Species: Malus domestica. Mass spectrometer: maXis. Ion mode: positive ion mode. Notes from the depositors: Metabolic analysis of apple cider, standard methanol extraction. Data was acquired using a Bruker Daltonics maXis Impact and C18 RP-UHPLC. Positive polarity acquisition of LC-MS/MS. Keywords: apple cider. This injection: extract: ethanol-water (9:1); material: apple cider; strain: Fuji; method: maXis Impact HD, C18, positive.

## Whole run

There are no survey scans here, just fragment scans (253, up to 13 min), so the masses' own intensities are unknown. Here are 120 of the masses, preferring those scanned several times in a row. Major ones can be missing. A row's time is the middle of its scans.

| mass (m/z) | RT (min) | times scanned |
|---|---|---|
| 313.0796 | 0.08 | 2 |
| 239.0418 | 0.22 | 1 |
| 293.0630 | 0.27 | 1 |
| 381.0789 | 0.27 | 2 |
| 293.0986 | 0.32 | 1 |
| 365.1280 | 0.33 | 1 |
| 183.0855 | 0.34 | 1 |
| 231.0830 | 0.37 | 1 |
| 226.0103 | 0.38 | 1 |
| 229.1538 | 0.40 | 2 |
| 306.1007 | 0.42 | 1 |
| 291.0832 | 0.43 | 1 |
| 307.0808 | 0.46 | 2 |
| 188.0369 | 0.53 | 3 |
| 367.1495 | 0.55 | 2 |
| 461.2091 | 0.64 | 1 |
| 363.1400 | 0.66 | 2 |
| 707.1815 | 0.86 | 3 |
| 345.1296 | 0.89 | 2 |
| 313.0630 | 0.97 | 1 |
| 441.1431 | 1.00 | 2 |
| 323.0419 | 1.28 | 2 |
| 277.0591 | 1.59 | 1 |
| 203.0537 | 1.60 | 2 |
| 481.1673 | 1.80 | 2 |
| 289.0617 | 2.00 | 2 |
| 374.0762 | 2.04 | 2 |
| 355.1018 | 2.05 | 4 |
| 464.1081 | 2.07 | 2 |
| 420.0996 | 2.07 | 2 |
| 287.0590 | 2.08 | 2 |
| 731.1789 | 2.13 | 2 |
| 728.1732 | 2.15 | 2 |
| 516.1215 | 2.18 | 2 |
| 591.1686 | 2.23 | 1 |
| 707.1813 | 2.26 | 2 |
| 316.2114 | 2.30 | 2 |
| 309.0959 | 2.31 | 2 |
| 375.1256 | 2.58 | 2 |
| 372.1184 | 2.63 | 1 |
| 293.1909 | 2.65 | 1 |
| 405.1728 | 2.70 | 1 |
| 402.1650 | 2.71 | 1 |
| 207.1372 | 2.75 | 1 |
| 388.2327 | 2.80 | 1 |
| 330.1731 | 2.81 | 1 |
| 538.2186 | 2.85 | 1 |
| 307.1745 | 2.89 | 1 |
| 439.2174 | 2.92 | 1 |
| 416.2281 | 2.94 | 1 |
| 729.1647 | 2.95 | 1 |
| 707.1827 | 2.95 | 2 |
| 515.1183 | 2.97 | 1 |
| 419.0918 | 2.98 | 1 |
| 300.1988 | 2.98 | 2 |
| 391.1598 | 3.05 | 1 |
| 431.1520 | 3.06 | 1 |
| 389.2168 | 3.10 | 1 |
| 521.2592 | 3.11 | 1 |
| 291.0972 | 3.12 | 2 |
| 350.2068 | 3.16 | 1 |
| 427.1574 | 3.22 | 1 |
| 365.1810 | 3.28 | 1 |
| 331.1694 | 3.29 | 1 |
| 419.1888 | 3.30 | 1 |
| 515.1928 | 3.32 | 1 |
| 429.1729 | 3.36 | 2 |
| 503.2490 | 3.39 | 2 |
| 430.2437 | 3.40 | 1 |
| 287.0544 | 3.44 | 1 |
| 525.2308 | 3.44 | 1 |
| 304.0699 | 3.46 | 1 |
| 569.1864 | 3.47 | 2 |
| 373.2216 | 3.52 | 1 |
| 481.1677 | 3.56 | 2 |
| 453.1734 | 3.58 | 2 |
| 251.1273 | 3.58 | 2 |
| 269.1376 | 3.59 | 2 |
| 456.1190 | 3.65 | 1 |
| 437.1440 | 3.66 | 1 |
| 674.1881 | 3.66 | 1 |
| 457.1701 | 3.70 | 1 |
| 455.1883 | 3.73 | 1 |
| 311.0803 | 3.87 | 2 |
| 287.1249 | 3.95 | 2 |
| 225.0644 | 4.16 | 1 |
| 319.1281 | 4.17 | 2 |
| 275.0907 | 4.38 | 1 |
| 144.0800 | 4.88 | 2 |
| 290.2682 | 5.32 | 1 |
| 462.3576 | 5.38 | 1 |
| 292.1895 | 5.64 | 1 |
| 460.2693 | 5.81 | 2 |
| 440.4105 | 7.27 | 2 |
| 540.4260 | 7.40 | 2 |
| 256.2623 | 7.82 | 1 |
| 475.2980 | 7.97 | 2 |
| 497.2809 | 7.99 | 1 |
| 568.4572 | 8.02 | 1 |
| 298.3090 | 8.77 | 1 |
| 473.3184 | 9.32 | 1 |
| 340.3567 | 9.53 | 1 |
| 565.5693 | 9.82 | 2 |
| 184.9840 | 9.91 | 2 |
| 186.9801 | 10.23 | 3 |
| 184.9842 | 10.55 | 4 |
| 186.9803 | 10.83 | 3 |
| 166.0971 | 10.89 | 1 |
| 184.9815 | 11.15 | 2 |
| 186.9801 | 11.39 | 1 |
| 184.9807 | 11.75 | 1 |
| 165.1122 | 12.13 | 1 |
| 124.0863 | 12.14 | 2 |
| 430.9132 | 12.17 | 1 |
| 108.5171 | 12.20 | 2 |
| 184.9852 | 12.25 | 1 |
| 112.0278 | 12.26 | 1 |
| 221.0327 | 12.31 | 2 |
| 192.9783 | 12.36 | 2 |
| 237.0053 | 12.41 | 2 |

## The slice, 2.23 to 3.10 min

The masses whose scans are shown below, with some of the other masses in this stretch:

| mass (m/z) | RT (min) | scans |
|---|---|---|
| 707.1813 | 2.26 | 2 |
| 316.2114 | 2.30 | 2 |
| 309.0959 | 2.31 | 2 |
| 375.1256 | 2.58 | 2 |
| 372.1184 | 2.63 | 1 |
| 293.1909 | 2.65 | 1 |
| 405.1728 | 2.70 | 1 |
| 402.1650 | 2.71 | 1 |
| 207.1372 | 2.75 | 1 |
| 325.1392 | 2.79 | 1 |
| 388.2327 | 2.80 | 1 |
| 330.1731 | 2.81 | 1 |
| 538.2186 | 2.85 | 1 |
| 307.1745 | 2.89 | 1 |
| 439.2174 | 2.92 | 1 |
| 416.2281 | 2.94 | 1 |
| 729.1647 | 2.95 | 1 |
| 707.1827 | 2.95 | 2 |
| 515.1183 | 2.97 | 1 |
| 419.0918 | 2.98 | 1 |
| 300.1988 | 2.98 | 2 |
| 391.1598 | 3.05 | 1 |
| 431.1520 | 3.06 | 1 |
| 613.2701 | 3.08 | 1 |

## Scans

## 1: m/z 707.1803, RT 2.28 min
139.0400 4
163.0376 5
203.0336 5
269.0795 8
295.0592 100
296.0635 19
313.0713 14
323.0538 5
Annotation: [M+H]+ of C32H34O18; best candidate, uncertain: O=C(OC1CC(O)(C(=O)O)CC(O)C1O)C1=Cc2cc(O)c(O)cc2C(c2ccc(O)c(O)c2)C1C(=O)OC1CC(O)(C(=O)O)CC(O)C1O.
Assigned peaks: m/z 323.0538 C18H11O6+; m/z 313.0713 C17H13O6+; m/z 295.0592 C17H11O5+; m/z 269.0795 C16H13O4+; m/z 203.0336 C11H7O4+; m/z 163.0376 C9H7O3+
Possible structures for C32H34O18 [M+H]+ (probability): O=C(OC1CC(O)(C(=O)O)CC(O)C1O)C1=Cc2cc(O)c(O)cc2C(c2ccc(O)c(O)c2)C1C(=O)OC1CC(O)(C(=O)O)CC(O)C1O (50%); O=C(C=Cc1cc(O)c2c(c1)C(c1ccc(O)c(O)c1)C(C(=O)OC1CC(O)(C(=O)O)CC(O)C1O)O2)OC1CC(O)(C(=O)O)CC(O)C1O (4%); O=C(C=Cc1ccc(O)c2c1C(C(=O)OC1CC(O)(C(=O)O)CC(O)C1O)C(c1ccc(O)c(O)c1)O2)OC1CC(O)(C(=O)O)CC(O)C1O (4%); O=C(C=Cc1cc(O)c2c(c1)C(C(=O)OC1CC(O)(C(=O)O)CC(O)C1O)C(c1ccc(O)c(O)c1)O2)OC1CC(O)(C(=O)O)CC(O)C1O (3%); not listed (39%)

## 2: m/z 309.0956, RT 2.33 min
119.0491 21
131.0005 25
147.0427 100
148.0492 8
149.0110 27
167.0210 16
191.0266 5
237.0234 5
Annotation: Ion formula probably C15H17O7+.
Assigned peaks: m/z 147.0427 C9H7O2+; m/z 119.0491 C8H7O+

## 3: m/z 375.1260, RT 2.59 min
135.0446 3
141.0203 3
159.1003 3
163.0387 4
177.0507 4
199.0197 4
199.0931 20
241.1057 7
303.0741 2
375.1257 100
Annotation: Ion C14H24NaO10+, likely [M+Na]+ of C14H24O10; structure open.
Assigned peaks: m/z 375.1257 C14H24NaO10+ (precursor); m/z 241.1057 C12H17O5+; m/z 199.0931 C8H16NaO4+; m/z 199.0197 C6H8NaO6+; m/z 177.0507 C8H10NaO3+; m/z 163.0387 C9H7O3+; m/z 159.1003 C8H15O3+

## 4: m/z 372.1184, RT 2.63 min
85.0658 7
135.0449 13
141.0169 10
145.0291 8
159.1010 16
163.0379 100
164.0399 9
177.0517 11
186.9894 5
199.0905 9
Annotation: Ranked ion formulas (unconfirmed): C16H20F2N3O3S+, score 0.31. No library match.

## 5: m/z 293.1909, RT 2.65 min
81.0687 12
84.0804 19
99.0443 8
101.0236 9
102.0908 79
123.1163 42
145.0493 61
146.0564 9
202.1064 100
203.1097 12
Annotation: By mass alone: 123.1163 C9H15+, 84.0804 C5H10N+. Formula: undetermined. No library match.

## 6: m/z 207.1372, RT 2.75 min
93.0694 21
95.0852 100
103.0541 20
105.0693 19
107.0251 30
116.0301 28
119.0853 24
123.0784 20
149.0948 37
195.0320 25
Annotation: Ion C13H19O2+, likely [M+H]+ of C13H18O2; structure open.
Assigned peaks: m/z 149.0948 C10H13O+; m/z 119.0853 C9H11+; m/z 105.0693 C8H9+; m/z 103.0541 C8H7+; m/z 95.0852 C7H11+; m/z 93.0694 C7H9+
Possible structures for C13H18O2 [M+H]+ (probability): 4-Oxo-b-ionone, CC(=O)C=CC1=C(C)C(=O)CCC1(C)C (6%); 3,5,5-trimethyl-4-[(E)-3-oxobut-1-enyl]cyclohex-3-en-1-one, CC(=O)C=CC1=C(C)CC(=O)CC1(C)C (4%); not listed (90%)

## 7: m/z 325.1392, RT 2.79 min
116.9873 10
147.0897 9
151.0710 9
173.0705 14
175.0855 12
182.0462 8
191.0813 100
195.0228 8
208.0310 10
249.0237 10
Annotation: Ion formula probably C15H21N2O6+.
Assigned peaks: m/z 191.0813 C10H11N2O2+; m/z 175.0855 C10H11N2O+; m/z 173.0705 C10H9N2O+; m/z 151.0710 C4H11N2O4+

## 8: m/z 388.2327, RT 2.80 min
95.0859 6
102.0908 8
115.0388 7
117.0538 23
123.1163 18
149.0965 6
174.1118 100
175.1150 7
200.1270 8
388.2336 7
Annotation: By mass alone: 149.0965 C10H13O+, 123.1163 C9H15+, 117.0538 C5H9O3+, 115.0388 C5H7O3+, 95.0859 C7H11+. Formula: undetermined. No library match.

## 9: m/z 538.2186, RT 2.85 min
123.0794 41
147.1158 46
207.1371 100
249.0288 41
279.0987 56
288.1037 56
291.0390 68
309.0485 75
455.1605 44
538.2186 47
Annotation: By mass alone: 147.1158 C11H15+. Formula: undetermined. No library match.

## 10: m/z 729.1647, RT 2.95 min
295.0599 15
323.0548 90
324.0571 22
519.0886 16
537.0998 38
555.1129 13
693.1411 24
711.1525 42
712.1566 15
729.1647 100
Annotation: Ion formula probably C32H34NaO18+.
Assigned peaks: m/z 729.1647 C32H34NaO18+ (precursor); m/z 711.1525 C32H32NaO17+; m/z 519.0886 C25H20NaO11+; m/z 323.0548 C18H11O6+; m/z 295.0599 C17H11O5+
Possible structures for C32H34O18 [M+Na]+ (probability): O=C(OC1CC(O)(C(=O)O)CC(O)C1O)C1=Cc2cc(O)c(O)cc2C(c2ccc(O)c(O)c2)C1C(=O)OC1CC(O)(C(=O)O)CC(O)C1O (14%); O=C(C=Cc1cc(O)c2c(c1)C(C(=O)OC1CC(O)(C(=O)O)CC(O)C1O)C(c1ccc(O)c(O)c1)O2)OC1CC(O)(C(=O)O)CC(O)C1O (7%); O=C(C=Cc1cc(O)c2c(c1)C(c1ccc(O)c(O)c1)C(C(=O)OC1CC(O)(C(=O)O)CC(O)C1O)O2)OC1CC(O)(C(=O)O)CC(O)C1O (5%); O=C(C=Cc1cc(O)c(O)c(-c2cc(C=CC(=O)OC3CC(O)(C(=O)O)CC(O)C3O)cc(O)c2O)c1)OC1CC(O)(C(=O)O)CC(O)C1O (4%); O=C(C=Cc1ccc(O)c2c1C(C(=O)OC1CC(O)(C(=O)O)CC(O)C1O)C(c1ccc(O)c(O)c1)O2)OC1CC(O)(C(=O)O)CC(O)C1O (3%); not listed (67%)

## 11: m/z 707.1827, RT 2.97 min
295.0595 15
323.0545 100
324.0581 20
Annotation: Ion formula probably C32H35O18+.
Assigned peaks: m/z 323.0545 C18H11O6+; m/z 295.0595 C17H11O5+

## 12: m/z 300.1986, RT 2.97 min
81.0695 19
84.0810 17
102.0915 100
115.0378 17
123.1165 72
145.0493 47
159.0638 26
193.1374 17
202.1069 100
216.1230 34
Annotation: Probably not a sample metabolite as such: magnesium adduct ion, MgC12H31NO4Na+.

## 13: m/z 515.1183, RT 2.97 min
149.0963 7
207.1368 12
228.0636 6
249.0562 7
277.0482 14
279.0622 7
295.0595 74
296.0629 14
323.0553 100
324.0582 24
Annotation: Ion C25H23O12+, likely [M+H]+ of C25H22O12; structure open.
Assigned peaks: m/z 323.0553 C18H11O6+; m/z 295.0595 C17H11O5+; m/z 279.0622 C17H11O4+; m/z 277.0482 C17H9O4+; m/z 149.0963 C10H13O+

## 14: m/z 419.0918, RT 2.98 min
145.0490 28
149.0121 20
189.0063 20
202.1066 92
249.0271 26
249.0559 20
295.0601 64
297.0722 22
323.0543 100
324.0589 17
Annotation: Likely metal adduct ion.

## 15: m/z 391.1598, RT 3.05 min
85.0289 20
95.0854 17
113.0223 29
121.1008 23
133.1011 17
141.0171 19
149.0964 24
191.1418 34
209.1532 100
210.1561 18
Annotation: Ranked ion formulas (unconfirmed): C17H27O10+, score 0.76; C18H23N4O6+, score 0.19. Top candidate: [M+H]+ of C17H26O10. Under C17H27O10+: fragments: 209.1532 C13H21O2+, 191.1418 C13H19O+, 149.0964 C10H13O+, 141.0171 C6H5O4+, 133.1011 C10H13+, 121.1008 C9H13+, 113.0223 C5H5O3+, 95.0854 C7H11+, 85.0289 C4H5O2+. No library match.

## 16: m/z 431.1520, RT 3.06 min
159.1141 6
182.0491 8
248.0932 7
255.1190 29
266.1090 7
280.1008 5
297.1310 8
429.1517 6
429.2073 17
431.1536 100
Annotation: Losses from the precursor: C6H8O6 to 255.1190. Formula: undetermined. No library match.

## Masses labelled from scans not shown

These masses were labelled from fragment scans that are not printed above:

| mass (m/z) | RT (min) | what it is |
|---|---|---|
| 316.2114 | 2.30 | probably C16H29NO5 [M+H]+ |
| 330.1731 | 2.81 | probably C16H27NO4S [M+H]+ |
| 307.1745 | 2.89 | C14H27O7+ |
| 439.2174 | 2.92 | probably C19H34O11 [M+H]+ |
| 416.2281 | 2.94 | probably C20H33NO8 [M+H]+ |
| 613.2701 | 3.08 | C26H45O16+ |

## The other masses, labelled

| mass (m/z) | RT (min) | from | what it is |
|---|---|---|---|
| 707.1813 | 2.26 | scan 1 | tentatively O=C(OC1CC(O)(C(=O)O)CC(O)C1O)C1=Cc2cc(O)c(O)cc2C(c2ccc(O)c(O)c2)C1C(=O)OC1CC(O)(C(=O)O)CC(O)C1O, C32H34O18 [M+H]+ |
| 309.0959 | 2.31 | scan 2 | tentatively C15H17O7+ |
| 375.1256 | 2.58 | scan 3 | probably C14H24O10 [M+Na]+ |
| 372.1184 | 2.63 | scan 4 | unknown |
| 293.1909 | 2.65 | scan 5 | unknown |
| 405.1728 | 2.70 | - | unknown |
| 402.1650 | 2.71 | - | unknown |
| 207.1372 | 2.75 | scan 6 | probably C13H18O2 [M+H]+ |
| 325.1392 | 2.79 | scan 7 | tentatively C15H21N2O6+ |
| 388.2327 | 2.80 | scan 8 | unknown |
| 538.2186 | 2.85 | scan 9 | unknown |
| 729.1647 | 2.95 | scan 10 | tentatively C32H34NaO18+ |
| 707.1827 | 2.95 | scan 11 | tentatively C32H35O18+ |
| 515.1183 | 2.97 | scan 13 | probably C25H22O12 [M+H]+ |
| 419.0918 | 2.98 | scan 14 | probably a metal adduct ion |
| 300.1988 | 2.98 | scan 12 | probably a magnesium adduct ion |
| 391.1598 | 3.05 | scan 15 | unknown |
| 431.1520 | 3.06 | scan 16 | unknown |